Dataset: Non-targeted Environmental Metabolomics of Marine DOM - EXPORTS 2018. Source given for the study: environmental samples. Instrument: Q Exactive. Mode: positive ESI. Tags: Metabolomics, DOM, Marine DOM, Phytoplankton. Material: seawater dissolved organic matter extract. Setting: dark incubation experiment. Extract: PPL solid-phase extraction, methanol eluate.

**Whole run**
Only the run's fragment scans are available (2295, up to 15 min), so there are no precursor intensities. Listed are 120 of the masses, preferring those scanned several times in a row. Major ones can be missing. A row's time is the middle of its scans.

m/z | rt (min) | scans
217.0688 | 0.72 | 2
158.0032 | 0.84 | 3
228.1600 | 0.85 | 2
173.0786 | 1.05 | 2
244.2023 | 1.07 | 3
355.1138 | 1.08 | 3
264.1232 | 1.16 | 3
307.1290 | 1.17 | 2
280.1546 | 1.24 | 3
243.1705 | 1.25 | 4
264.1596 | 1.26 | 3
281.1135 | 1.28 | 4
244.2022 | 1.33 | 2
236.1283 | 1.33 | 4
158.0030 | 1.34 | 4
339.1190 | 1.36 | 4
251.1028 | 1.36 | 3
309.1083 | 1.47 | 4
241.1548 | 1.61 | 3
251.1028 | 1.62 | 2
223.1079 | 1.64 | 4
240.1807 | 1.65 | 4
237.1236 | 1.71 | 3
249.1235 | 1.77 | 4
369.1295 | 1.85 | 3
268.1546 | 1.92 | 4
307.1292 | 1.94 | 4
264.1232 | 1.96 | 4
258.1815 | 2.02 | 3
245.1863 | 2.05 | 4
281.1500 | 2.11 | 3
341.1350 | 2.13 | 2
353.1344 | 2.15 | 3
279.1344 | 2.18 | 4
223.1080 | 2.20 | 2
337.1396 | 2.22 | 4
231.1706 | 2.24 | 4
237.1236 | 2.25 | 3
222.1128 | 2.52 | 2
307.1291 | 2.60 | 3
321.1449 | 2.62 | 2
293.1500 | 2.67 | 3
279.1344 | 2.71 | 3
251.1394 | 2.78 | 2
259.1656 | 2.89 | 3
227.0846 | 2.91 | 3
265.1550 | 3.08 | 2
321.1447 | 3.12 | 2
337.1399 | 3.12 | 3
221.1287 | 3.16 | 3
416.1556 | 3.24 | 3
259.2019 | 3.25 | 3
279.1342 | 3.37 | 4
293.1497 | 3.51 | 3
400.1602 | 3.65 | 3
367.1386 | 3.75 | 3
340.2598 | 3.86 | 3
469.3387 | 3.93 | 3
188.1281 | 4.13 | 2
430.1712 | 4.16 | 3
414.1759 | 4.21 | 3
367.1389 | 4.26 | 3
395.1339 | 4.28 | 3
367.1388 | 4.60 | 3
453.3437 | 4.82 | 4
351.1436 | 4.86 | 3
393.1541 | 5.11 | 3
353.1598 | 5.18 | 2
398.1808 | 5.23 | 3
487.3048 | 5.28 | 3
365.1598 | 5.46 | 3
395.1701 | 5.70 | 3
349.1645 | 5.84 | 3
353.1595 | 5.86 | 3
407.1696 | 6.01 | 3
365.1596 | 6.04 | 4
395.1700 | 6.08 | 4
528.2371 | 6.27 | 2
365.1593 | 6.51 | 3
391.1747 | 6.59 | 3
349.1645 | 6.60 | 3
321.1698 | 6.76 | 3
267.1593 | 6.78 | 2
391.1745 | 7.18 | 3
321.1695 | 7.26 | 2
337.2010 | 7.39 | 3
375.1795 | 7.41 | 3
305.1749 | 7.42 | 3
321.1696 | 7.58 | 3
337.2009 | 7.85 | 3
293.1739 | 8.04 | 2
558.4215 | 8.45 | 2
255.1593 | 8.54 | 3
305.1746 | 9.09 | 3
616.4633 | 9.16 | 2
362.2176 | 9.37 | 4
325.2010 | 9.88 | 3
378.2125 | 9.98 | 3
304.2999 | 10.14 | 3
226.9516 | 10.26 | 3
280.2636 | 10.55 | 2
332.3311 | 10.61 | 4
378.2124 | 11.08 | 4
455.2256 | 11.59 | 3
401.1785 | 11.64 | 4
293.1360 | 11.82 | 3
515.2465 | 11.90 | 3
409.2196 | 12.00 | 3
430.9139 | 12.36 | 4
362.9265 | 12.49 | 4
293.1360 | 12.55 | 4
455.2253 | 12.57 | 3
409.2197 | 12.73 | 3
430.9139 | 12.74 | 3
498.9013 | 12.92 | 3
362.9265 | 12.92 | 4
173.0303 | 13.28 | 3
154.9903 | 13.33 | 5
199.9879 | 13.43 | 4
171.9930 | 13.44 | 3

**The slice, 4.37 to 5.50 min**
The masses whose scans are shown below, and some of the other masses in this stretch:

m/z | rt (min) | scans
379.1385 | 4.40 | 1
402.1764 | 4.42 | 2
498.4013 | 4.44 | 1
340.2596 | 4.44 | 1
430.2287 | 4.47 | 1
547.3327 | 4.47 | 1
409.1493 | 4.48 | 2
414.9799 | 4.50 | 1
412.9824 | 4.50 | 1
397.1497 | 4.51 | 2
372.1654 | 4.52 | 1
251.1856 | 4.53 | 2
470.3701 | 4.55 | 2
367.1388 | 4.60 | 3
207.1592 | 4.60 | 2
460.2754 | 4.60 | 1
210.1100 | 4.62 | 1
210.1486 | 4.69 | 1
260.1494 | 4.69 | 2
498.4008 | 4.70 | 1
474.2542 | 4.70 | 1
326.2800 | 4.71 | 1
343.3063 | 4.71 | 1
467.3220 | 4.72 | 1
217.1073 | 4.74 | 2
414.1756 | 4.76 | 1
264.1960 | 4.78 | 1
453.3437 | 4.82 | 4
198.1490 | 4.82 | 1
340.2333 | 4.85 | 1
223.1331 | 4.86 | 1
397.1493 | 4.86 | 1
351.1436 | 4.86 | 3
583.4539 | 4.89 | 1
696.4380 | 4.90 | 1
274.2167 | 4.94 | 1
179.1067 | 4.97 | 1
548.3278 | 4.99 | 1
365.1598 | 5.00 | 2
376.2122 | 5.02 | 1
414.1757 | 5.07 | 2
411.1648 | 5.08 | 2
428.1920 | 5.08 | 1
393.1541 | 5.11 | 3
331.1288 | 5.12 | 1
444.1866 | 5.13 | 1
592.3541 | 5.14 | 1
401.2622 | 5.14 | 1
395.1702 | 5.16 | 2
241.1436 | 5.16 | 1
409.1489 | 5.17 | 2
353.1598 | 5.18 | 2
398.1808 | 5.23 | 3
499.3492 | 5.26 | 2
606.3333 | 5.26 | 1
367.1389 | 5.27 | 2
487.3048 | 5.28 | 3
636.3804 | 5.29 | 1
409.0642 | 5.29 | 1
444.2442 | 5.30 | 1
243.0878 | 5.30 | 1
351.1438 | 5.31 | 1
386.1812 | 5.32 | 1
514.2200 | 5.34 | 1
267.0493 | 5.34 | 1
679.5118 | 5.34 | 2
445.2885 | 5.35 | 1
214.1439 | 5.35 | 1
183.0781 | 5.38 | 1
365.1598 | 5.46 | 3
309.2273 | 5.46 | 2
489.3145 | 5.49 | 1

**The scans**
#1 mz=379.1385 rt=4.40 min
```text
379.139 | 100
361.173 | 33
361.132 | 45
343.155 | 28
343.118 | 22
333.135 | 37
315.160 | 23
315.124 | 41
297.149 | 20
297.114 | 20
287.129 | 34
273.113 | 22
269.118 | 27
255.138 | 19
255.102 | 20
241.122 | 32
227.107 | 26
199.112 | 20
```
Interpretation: Ion formula C19H23O8+; adduct and structure open. Confidence 0.98.
Peak formulas, by exact mass: 379.139: C19H23O8+ (precursor); 343.118: C19H19O6+ loss of 2 H2O; 287.129: C17H19O4+ loss of C2H4O4; 273.113: C16H17O4+ loss of C3H6O4; 269.118: C17H17O3+ loss of C2H6O5; 255.138: C17H19O2+ loss of C2H4O6; 255.102: C16H15O3+ loss of C3H8O5; 241.122: C16H17O2+ loss of C3H6O6; 227.107: C15H15O2+ loss of C4H8O6; 199.112: C14H15O+ loss of C5H8O7

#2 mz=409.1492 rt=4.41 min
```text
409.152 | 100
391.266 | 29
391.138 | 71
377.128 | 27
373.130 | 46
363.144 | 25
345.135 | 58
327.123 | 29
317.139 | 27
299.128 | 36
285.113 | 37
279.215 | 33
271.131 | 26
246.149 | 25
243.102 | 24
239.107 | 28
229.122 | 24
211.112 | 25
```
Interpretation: Ion C20H25O9+, likely [M+H]+ of C20H24O9; structure open. Confidence 0.88.
Peak formulas, by exact mass: 409.152: C20H25O9+ (precursor); 391.138: C20H23O8+ loss of H2O; 363.144: C19H23O7+ loss of CH2O2; 327.123: C19H19O5+; 317.139: C18H21O5+ loss of C2H4O4; 299.128: C18H19O4+ loss of C2H6O5; 285.113: C17H17O4+ loss of C3H8O5; 243.102: C15H15O3+ loss of C5H10O6; 239.107: C16H15O2+ loss of C4H10O7; 229.122: C15H17O2+ loss of C5H8O7; 211.112: C15H15O+ loss of C5H10O8

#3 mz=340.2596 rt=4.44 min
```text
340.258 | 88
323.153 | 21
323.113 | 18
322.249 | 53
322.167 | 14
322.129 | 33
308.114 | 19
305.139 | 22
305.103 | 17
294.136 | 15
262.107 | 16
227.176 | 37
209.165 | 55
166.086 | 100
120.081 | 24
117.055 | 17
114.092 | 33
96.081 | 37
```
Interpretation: Ion formula probably C18H34N3O3+. Confidence 0.57.
Peak formulas, by exact mass: 340.258: C18H34N3O3+ (precursor); 322.249: C18H32N3O2+ loss of H2O; 227.176: C12H23N2O2+ loss of C6H11NO; 209.165: C12H21N2O+ loss of C6H13NO2; 166.086: C9H12NO2+ loss of C9H22N2O; 120.081: C8H10N+; 117.055: C5H9O3+; 114.092: C6H12NO+; 96.081: C6H10N+

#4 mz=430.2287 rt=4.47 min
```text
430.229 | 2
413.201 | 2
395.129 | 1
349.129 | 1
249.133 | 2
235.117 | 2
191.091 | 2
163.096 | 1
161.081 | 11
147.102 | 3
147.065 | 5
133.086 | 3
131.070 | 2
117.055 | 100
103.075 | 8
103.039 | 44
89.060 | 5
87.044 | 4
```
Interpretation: [M+NH4]+ of C17H32O11, probably COC(=O)COCCOCCOCCOCCOCCOCCOCC(=O)O. Confidence 0.74. Likely class: Carboxylic acids and derivatives.
Structure candidates for C17H32O11 [M+NH4]+, most likely first: COC(=O)COCCOCCOCCOCCOCCOCCOCC(=O)O: 74%; something else: 26%
Peak formulas, by exact mass: 430.229: C17H36NO11+ (precursor); 161.081: C7H13O4+ from *CCOCCOCC(=O)OC; 147.065: C6H11O4+; 117.055: C5H9O3+ from *CCOCC(=O)OC; 103.075: C5H11O2+; 103.039: C4H7O3+; 89.060: C4H9O2+; 87.044: C4H7O2+

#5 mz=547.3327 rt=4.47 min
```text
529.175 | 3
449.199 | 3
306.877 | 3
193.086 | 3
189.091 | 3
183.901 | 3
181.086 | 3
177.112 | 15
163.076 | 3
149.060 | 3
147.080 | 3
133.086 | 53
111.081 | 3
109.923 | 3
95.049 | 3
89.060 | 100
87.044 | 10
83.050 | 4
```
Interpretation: [M+H]+ of C24H50O13, probably dodecaethylene glycol, OCCOCCOCCOCCOCCOCCOCCOCCOCCOCCOCCOCCO. Confidence 0.82. Likely class: Organooxygen compounds.
Structure candidates for C24H50O13 [M+H]+, most likely first: dodecaethylene glycol, OCCOCCOCCOCCOCCOCCOCCOCCOCCOCCOCCOCCO: 82%; something else: 18%
Peak formulas, by exact mass: 177.112: C8H17O4+ from *CCOCCOCCOCCO; 133.086: C6H13O3+ from *CCOCCOCCO; 89.060: C4H9O2+ from *CCOCCO; 87.044: C4H7O2+

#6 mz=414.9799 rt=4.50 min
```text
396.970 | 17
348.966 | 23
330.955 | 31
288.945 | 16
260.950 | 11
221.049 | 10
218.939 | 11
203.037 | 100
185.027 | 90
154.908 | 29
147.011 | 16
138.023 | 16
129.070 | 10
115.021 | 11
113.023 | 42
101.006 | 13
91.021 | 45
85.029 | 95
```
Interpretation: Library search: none. Formula: undetermined. Mass differences fit H2O to 396.970. Low-mass fragments fit 129.070 C10H9+, 113.023 C5H5O3+, 85.029 C4H5O2+.

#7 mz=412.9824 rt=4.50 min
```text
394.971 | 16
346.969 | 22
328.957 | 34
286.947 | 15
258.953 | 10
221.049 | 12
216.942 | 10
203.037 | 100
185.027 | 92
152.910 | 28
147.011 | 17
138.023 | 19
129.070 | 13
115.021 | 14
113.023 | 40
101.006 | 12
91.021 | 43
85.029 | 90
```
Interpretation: Reads as metal adduct ion. Confidence 0.55.

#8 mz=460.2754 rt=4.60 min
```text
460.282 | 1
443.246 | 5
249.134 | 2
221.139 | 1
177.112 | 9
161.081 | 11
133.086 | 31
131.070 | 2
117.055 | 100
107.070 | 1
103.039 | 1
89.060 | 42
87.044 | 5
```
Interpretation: [M+NH4]+ of C19H38O11, probably COC(=O)COCCOCCOCCOCCOCCOCCOCCOCCO. Confidence 0.74. Likely class: Carboxylic acids and derivatives.
Structure candidates for C19H38O11 [M+NH4]+, most likely first: COC(=O)COCCOCCOCCOCCOCCOCCOCCOCCO: 74%; O=C(O)CCOCCOCCOCCOCCOCCOCCOCCOCCO: 5%; something else: 21%
Peak formulas, by exact mass: 177.112: C8H17O4+ from *CCOCCOCCOCCO; 161.081: C7H13O4+; 133.086: C6H13O3+ from *CCOCCOCCO; 117.055: C5H9O3+; 89.060: C4H9O2+ from *CCOCCO; 87.044: C4H7O2+

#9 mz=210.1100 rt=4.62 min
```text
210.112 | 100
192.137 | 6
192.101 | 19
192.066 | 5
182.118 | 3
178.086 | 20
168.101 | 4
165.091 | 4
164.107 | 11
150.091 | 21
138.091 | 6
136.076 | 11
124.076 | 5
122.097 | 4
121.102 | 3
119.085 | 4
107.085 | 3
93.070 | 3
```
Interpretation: Ion C9H17NNaO3+, likely [M+Na]+ of C9H17NO3; structure open. Confidence 0.82. Likely class: Fatty Acyls. Another ion of the same compound would help confirm this.
Peak formulas, by exact mass: 210.112: C9H17NNaO3+ (precursor); 168.101: C9H14NO2+; 150.091: C9H12NO+; 138.091: C8H12NO+; 136.076: C8H10NO+; 124.076: C7H10NO+; 122.097: C8H12N+; 121.102: C9H13+; 119.085: C9H11+; 107.085: C8H11+; 93.070: C7H9+

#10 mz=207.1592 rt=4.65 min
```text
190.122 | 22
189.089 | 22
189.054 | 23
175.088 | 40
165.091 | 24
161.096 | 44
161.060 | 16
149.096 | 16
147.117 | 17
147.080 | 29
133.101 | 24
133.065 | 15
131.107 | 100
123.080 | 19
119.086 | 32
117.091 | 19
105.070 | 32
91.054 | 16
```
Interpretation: Ion C10H23O4+, likely [M+H]+ of C10H22O4; structure open.

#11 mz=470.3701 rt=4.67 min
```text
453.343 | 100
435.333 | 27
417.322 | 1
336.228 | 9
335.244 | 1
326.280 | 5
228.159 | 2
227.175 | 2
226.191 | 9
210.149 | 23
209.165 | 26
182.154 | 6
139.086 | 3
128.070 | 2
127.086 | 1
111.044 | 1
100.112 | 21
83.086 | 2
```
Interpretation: Tentatively O=C1CCCCC(=O)NCCCCCCNC(=O)CCCCC(=O)NCCCCCCN1 (C24H44N4O4, [M+NH4]+). Confidence 0.68. Likely class: Lactams.
Structure candidates for C24H44N4O4 [M+NH4]+, most likely first: O=C1CCCCC(=O)NCCCCCCNC(=O)CCCCC(=O)NCCCCCCN1: 68%; something else: 32%
Peak formulas, by exact mass: 453.343: C24H45N4O4+ loss of NH3; 435.333: C24H43N4O3+ loss of H2O + NH3; 326.280: C18H36N3O2+ loss of C6H12N2O2; 226.191: C12H24N3O+; 210.149: C12H20NO2+; 209.165: C12H21N2O+; 182.154: C11H20NO+; 100.112: C6H14N+

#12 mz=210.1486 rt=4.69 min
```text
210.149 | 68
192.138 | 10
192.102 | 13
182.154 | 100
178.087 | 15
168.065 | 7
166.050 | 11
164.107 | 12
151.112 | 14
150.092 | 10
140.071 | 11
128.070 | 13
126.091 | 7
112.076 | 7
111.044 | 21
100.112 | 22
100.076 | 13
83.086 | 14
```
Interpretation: Ion formula probably C12H20NO2+. Confidence 0.84.
Peak formulas, by exact mass: 210.149: C12H20NO2+ (precursor); 192.138: C12H18NO+ loss of H2O; 182.154: C11H20NO+ loss of CO; 164.107: C10H14NO+ loss of C2H6O; 151.112: C10H15O+ loss of C2H5NO; 150.092: C9H12NO+ loss of C3H8O; 140.071: C7H10NO2+ loss of C5H10; 128.070: C6H10NO2+ loss of C6H10; 126.091: C7H12NO+ loss of C5H8O; 112.076: C6H10NO+ loss of C6H10O; 111.044: C6H7O2+ loss of C6H13N; 100.112: C6H14N+ loss of C6H6O2; 100.076: C5H10NO+ loss of C7H10O; 83.086: C6H11+ loss of C6H9NO2

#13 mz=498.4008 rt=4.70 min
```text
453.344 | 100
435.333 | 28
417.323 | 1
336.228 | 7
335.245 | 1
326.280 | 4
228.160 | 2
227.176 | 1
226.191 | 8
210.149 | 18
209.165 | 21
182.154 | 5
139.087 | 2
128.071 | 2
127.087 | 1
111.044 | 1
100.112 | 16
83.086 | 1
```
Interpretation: Ion formula probably C25H56NO8+. The call may need more than this one scan. Confidence 0.62.
Structure candidates for C25H52O8 [M+NH4]+, most likely first: CCCCCCCCCCCOCCOCCOCCOCCOCCOCCOCCO: 35%; something else: 65%
Peak formulas, by exact mass: 453.344: C23H49O8+ loss of C2H7N; 435.333: C23H47O7+; 210.149: C12H20NO2+; 182.154: C11H20NO+

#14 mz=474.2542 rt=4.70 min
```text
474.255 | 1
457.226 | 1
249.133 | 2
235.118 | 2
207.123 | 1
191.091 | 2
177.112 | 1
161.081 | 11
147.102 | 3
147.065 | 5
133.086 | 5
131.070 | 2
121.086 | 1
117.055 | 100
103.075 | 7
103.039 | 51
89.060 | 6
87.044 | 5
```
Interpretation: [M+NH4]+ of C19H36O12, probably COC(=O)COCCOCCOCCOCCOCCOCCOCCOCC(=O)O. Confidence 0.72. Likely class: Carboxylic acids and derivatives.
Structure candidates for C19H36O12 [M+NH4]+, most likely first: COC(=O)COCCOCCOCCOCCOCCOCCOCCOCC(=O)O: 72%; something else: 28%
Peak formulas, by exact mass: 474.255: C19H40NO12+ (precursor); 161.081: C7H13O4+ from *CCOCCOCC(=O)OC; 147.065: C6H11O4+; 133.086: C6H13O3+; 117.055: C5H9O3+ from *CCOCC(=O)OC; 103.075: C5H11O2+; 103.039: C4H7O3+; 89.060: C4H9O2+; 87.044: C4H7O2+

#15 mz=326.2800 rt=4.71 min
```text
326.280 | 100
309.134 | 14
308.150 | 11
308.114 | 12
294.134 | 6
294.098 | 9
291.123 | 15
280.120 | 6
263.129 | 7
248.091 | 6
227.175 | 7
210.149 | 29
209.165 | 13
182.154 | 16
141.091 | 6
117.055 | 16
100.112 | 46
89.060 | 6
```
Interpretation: Ion formula C18H36N3O2+; adduct and structure open. This scan alone may not settle the call.

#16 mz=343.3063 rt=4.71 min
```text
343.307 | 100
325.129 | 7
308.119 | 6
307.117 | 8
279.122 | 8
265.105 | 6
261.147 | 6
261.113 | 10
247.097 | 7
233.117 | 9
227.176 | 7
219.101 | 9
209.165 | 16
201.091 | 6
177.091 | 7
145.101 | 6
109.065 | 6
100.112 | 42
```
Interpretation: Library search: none. Formula: undetermined. Low-mass fragments fit 109.065 C7H9O+, 100.112 C6H14N+.

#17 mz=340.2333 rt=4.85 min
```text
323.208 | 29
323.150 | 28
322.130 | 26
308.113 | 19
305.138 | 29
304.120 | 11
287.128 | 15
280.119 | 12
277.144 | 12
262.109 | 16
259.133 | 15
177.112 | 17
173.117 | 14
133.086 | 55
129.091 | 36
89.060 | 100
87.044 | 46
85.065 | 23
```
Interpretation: Tentatively C=CCOCCOCCOCCOCCOCCOCCO or a related isomer (C15H30O7, [M+NH4]+). Confidence 0.50.
Structure candidates for C15H30O7 [M+NH4]+, most likely first: C=CCOCCOCCOCCOCCOCCOCCO: 43%; C=C(C)OCCOCCOCCOCCOCCOCCO: 4%; something else: 53%
Peak formulas, by exact mass: 177.112: C8H17O4+ loss of C7H17NO3; 173.117: C9H17O3+; 133.086: C6H13O3+; 129.091: C7H13O2+; 89.060: C4H9O2+; 87.044: C4H7O2+; 85.065: C5H9O+

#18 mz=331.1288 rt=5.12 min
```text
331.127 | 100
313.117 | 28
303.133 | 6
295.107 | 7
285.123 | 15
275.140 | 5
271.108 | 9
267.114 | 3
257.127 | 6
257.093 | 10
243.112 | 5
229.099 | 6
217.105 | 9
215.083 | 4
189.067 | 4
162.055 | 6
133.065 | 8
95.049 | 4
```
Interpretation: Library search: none. Formula: undetermined. Mass differences fit CO to 303.133, 2 H2O to 295.107, CH2O2 to 285.123, C2H4O2 to 271.108. Low-mass fragments fit 95.049 C6H7O+.

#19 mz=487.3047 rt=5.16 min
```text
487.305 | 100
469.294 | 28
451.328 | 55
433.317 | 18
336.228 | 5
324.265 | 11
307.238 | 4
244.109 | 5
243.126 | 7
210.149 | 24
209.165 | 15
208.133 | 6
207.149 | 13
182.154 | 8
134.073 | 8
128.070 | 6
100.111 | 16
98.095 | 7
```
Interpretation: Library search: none. Formula: undetermined. Mass differences fit H2O to 469.294, HCl to 451.328. Low-mass fragments fit 128.070 C6H10NO2+.

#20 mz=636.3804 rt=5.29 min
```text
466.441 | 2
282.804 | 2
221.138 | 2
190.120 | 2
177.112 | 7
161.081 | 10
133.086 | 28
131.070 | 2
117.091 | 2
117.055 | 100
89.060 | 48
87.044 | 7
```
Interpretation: [M+NH4]+ of C27H54O15, probably COC(=O)COCCOCCOCCOCCOCCOCCOCCOCCOCCOCCOCCOCCO. Confidence 0.74. Likely class: Carboxylic acids and derivatives.
Structure candidates for C27H54O15 [M+NH4]+, most likely first: COC(=O)COCCOCCOCCOCCOCCOCCOCCOCCOCCOCCOCCOCCO: 74%; O=C(O)CCOCCOCCOCCOCCOCCOCCOCCOCCOCCOCCOCCOCCO: 6%; something else: 20%
Peak formulas, by exact mass: 177.112: C8H17O4+ from *CCOCCOCCOCCO; 161.081: C7H13O4+; 133.086: C6H13O3+ from *CCOCCOCCO; 117.055: C5H9O3+; 89.060: C4H9O2+ from *CCOCCO; 87.044: C4H7O2+

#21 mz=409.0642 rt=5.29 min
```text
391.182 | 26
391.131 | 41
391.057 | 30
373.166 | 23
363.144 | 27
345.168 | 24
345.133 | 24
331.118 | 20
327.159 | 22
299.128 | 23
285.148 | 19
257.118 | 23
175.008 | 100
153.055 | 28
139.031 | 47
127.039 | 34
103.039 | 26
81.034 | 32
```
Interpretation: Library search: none. Formula: undetermined. Low-mass fragments fit 153.055 C8H9O3+, 127.039 C6H7O3+, 103.039 C4H7O3+, 81.034 C5H5O+.

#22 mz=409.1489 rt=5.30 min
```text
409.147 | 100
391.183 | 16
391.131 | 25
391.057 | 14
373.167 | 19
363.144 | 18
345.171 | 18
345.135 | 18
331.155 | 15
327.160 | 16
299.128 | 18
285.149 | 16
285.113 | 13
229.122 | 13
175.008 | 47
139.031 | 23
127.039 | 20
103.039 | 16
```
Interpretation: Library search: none. Formula: undetermined. Mass differences fit CH2O2 to 363.144. Low-mass fragments fit 127.039 C6H7O3+, 103.039 C4H7O3+.

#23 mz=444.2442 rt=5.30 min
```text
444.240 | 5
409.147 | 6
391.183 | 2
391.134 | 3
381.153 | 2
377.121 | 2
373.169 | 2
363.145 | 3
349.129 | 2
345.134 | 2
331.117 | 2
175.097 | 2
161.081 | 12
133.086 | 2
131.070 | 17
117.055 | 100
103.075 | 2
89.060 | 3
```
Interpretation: Tentatively COC(=O)COCCOCCOCCOCCOCCOCCOCC(=O)OC or a related isomer (C18H34O11, [M+NH4]+). Confidence 0.52. Likely class: Carboxylic acids and derivatives.
Structure candidates for C18H34O11 [M+NH4]+, most likely first: COC(=O)COCCOCCOCCOCCOCCOCCOCC(=O)OC: 34%; O=C(O)CCOCCOCCOCCOCCOCCOCCOCCC(=O)O: 4%; something else: 62%
Peak formulas, by exact mass: 444.240: C18H38NO11+ (precursor); 161.081: C7H13O4+; 131.070: C6H11O3+; 117.055: C5H9O3+

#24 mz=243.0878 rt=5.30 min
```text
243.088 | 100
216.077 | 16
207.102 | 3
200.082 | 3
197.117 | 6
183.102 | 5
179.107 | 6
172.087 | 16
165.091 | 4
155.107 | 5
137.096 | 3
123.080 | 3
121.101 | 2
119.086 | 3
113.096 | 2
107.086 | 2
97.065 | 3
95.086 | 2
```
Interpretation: Likely lumichrome, Cc1cc2nc3[nH]c(=O)[nH]c(=O)c3nc2cc1C or a close isomer (C12H10N4O2, [M+H]+).

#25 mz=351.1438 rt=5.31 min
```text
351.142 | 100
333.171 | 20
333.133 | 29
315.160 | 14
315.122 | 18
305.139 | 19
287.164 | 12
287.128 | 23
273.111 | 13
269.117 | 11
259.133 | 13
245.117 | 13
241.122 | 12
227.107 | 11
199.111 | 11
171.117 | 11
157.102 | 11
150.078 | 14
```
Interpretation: Ion C18H23O7+, likely [M+H]+ of C18H22O7; structure open. Confidence 0.87.
Peak formulas, by exact mass: 351.142: C18H23O7+ (precursor); 333.133: C18H21O6+ loss of H2O; 315.122: C18H19O5+ loss of 2 H2O; 305.139: C17H21O5+ loss of CH2O2; 287.128: C17H19O4+ loss of CH2O2 + H2O; 269.117: C17H17O3+; 259.133: C16H19O3+ loss of C2H4O4; 245.117: C15H17O3+ loss of C3H6O4; 241.122: C16H17O2+ loss of C2H6O5; 227.107: C15H15O2+ loss of C3H8O5; 199.111: C14H15O+ loss of C4H8O6; 171.117: C13H15+ loss of C5H8O7; 157.102: C12H13+ loss of C6H10O7

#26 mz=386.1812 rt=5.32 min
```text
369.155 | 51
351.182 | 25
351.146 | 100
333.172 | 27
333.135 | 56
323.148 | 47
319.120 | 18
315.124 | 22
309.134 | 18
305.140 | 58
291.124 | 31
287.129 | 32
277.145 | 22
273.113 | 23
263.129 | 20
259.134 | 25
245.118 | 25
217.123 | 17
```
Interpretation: Ion C18H28NO8+, likely [M+NH4]+ of C18H24O8; structure open.

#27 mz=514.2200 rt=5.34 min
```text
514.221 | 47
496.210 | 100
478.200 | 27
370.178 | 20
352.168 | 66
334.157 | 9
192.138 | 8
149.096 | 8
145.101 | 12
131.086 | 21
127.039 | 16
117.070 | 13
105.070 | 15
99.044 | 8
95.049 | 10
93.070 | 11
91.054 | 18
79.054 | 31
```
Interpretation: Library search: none. Candidate ion formulas, none certain: C24H37NO9P+, score 0.60; C29H33NNaO6+, score 0.23; C26H37KNO7+, score 0.10. The first would be C24H36NO9P as [M+H]+. Under C24H37NO9P+: assigned product ions: 496.210 C24H35NO8P+, 478.200 C24H33NO7P+, 370.178 C18H29NO5P+, 352.168 C18H27NO4P+, 334.157 C18H25NO3P+, 192.138 C12H18NO+, 149.096 C10H13O+, 145.101 C11H13+, 131.086 C10H11+, 127.039 C6H7O3+, 117.070 C9H9+, 105.070 C8H9+, 99.044 C5H7O2+, 95.049 C6H7O+, 93.070 C7H9+, 91.054 C7H7+, 79.054 C6H7+. Mass differences fit H2O to 496.210, 2 H2O to 478.200, C6H10O5 to 352.168.

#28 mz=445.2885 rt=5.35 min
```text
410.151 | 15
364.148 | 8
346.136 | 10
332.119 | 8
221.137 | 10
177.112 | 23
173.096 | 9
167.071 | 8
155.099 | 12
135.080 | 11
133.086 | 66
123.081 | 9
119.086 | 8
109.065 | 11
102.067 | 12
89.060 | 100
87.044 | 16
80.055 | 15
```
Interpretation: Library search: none. Formula: undetermined. Low-mass fragments fit 173.096 C12H13O+, 167.071 C9H11O3+, 135.080 C9H11O+, 133.086 C6H13O3+, 119.086 C9H11+, 109.065 C7H9O+, 89.060 C4H9O2+, 87.044 C4H7O2+.

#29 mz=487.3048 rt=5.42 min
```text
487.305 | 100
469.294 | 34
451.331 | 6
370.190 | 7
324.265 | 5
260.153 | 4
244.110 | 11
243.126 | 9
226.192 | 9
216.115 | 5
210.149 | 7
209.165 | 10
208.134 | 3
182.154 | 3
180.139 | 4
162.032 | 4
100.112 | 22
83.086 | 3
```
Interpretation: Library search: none. Candidate ion formulas, none certain: C24H44ClN4O4+, score 0.10. Mass differences fit H2O to 469.294. Low-mass fragments fit 100.112 C6H14N+, 83.086 C6H11+.

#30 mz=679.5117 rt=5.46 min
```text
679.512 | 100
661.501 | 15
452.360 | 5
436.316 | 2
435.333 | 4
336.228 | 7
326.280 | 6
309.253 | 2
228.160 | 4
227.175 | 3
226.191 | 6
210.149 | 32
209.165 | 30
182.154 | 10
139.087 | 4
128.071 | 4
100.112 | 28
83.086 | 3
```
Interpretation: Tentatively O=C1CCCCC(=O)NCCCCCCNC(=O)CCCCC(=O)NCCCCCCNC(=O)CCCCC(=O)NCCCCCCN1 or a related isomer (C36H66N6O6, [M+H]+). Confidence 0.51. Likely class: Lactams.
Structure candidates for C36H66N6O6 [M+H]+, most likely first: O=C1CCCCC(=O)NCCCCCCNC(=O)CCCCC(=O)NCCCCCCNC(=O)CCCCC(=O)NCCCCCCN1: 35%; something else: 65%
Peak formulas, by exact mass: 679.512: C36H67N6O6+ (precursor); 661.501: C36H65N6O5+ loss of H2O; 452.360: C24H46N5O3+; 435.333: C24H43N4O3+; 336.228: C18H30N3O3+; 326.280: C18H36N3O2+; 309.253: C18H33N2O2+; 228.160: C12H22NO3+; 227.175: C12H23N2O2+; 226.191: C12H24N3O+; 210.149: C12H20NO2+; 209.165: C12H21N2O+; 182.154: C11H20NO+; 139.087: C7H11N2O+; 128.071: C6H10NO2+; 100.112: C6H14N+; 83.086: C6H11+

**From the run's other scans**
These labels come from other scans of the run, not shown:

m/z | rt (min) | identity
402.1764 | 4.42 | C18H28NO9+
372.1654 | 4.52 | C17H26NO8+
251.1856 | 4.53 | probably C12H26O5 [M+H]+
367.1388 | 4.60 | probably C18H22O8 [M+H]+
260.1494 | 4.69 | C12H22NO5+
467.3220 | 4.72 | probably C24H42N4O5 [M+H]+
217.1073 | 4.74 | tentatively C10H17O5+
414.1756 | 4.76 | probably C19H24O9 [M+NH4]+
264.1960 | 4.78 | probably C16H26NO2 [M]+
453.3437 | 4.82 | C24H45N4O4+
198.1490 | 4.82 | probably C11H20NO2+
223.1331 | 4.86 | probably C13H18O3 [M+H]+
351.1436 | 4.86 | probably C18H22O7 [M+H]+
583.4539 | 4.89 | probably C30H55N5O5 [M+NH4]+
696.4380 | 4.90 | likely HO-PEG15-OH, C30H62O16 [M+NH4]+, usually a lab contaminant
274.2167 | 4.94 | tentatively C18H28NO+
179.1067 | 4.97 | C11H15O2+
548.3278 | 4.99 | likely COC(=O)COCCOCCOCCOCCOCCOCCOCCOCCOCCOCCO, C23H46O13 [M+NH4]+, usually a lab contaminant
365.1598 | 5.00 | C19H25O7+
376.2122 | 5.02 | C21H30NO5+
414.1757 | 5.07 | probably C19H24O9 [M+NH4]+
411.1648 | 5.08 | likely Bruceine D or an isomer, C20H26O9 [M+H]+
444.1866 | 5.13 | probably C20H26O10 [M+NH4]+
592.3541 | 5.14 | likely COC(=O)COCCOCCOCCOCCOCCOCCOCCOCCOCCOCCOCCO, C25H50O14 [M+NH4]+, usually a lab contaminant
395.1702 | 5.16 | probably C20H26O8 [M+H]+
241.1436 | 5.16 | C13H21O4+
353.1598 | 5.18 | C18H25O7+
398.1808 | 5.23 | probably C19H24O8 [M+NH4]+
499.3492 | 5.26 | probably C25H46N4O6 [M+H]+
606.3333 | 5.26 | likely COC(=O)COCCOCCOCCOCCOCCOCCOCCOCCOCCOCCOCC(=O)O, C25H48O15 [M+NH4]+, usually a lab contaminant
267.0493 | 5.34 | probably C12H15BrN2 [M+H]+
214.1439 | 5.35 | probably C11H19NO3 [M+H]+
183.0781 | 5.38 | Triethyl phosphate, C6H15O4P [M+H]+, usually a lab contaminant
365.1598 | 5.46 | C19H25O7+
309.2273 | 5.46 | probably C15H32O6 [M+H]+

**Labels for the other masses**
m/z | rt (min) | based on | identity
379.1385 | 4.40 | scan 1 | C19H23O8+
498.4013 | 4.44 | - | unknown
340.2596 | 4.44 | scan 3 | tentatively C18H34N3O3+
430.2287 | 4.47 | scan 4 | likely COC(=O)COCCOCCOCCOCCOCCOCCOCC(=O)O, C17H32O11 [M+NH4]+, usually a lab contaminant
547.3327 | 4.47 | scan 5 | likely dodecaethylene glycol, C24H50O13 [M+H]+, usually a lab contaminant
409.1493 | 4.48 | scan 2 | probably C20H24O9 [M+H]+
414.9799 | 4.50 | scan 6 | unknown
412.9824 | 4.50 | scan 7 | probably a metal adduct ion
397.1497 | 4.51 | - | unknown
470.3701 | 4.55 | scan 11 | tentatively O=C1CCCCC(=O)NCCCCCCNC(=O)CCCCC(=O)NCCCCCCN1, C24H44N4O4 [M+NH4]+, usually a lab contaminant
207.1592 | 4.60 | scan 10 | probably C10H22O4 [M+H]+
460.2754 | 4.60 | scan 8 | likely COC(=O)COCCOCCOCCOCCOCCOCCOCCOCCO, C19H38O11 [M+NH4]+, usually a lab contaminant
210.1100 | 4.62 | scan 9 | probably C9H17NO3 [M+Na]+
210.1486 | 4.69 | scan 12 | tentatively C12H20NO2+
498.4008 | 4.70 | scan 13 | tentatively C25H56NO8+
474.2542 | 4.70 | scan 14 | likely COC(=O)COCCOCCOCCOCCOCCOCCOCCOCC(=O)O, C19H36O12 [M+NH4]+, usually a lab contaminant
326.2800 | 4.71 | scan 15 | probably C18H36N3O2+
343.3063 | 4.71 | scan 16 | unknown
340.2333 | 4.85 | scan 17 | tentatively C=CCOCCOCCOCCOCCOCCOCCO or an isomer, C15H30O7 [M+NH4]+, usually a lab contaminant
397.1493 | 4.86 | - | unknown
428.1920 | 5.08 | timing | probably [M+NH4]+ of the molecule that gives 411.1648 (likely Bruceine D or an isomer)
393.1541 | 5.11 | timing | probably [M+H-H2O]+ of the molecule that gives 411.1648 (likely Bruceine D or an isomer)
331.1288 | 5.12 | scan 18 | unknown
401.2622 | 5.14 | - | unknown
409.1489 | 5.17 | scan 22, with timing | probably [M+H-H2O]+ of the molecule that gives 444.1866 (C20H26O10)
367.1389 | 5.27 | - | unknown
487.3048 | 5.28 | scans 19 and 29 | unknown
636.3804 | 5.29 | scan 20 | likely COC(=O)COCCOCCOCCOCCOCCOCCOCCOCCOCCOCCOCCOCCO, C27H54O15 [M+NH4]+, usually a lab contaminant
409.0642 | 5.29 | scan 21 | unknown
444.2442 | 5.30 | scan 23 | tentatively COC(=O)COCCOCCOCCOCCOCCOCCOCC(=O)OC or an isomer, C18H34O11 [M+NH4]+, usually a lab contaminant
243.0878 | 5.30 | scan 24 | likely lumichrome or an isomer, C12H10N4O2 [M+H]+
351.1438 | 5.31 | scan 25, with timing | probably [M+H-H2O]+ of the molecule that gives 386.1812 (C18H24O8)
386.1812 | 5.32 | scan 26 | probably C18H24O8 [M+NH4]+
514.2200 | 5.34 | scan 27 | unknown
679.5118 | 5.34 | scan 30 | tentatively O=C1CCCCC(=O)NCCCCCCNC(=O)CCCCC(=O)NCCCCCCNC(=O)CCCCC(=O)NCCCCCCN1 or an isomer, C36H66N6O6 [M+H]+, usually a lab contaminant
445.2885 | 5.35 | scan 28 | unknown
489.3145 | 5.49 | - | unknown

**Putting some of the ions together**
- At 5.08 min, 3 masses probably come from one molecule, likely Bruceine D or an isomer (C20H26O9): 411.1648 [M+H]+, 428.1920 [M+NH4]+ and 393.1541 [M+H-H2O]+.
- At 5.13 min, 2 masses probably come from one molecule, C20H26O10: 444.1866 [M+NH4]+ and 409.1489 [M+H-H2O]+.
- At 5.32 min, 2 masses probably come from one molecule, C18H24O8: 386.1812 [M+NH4]+ and 351.1438 [M+H-H2O]+.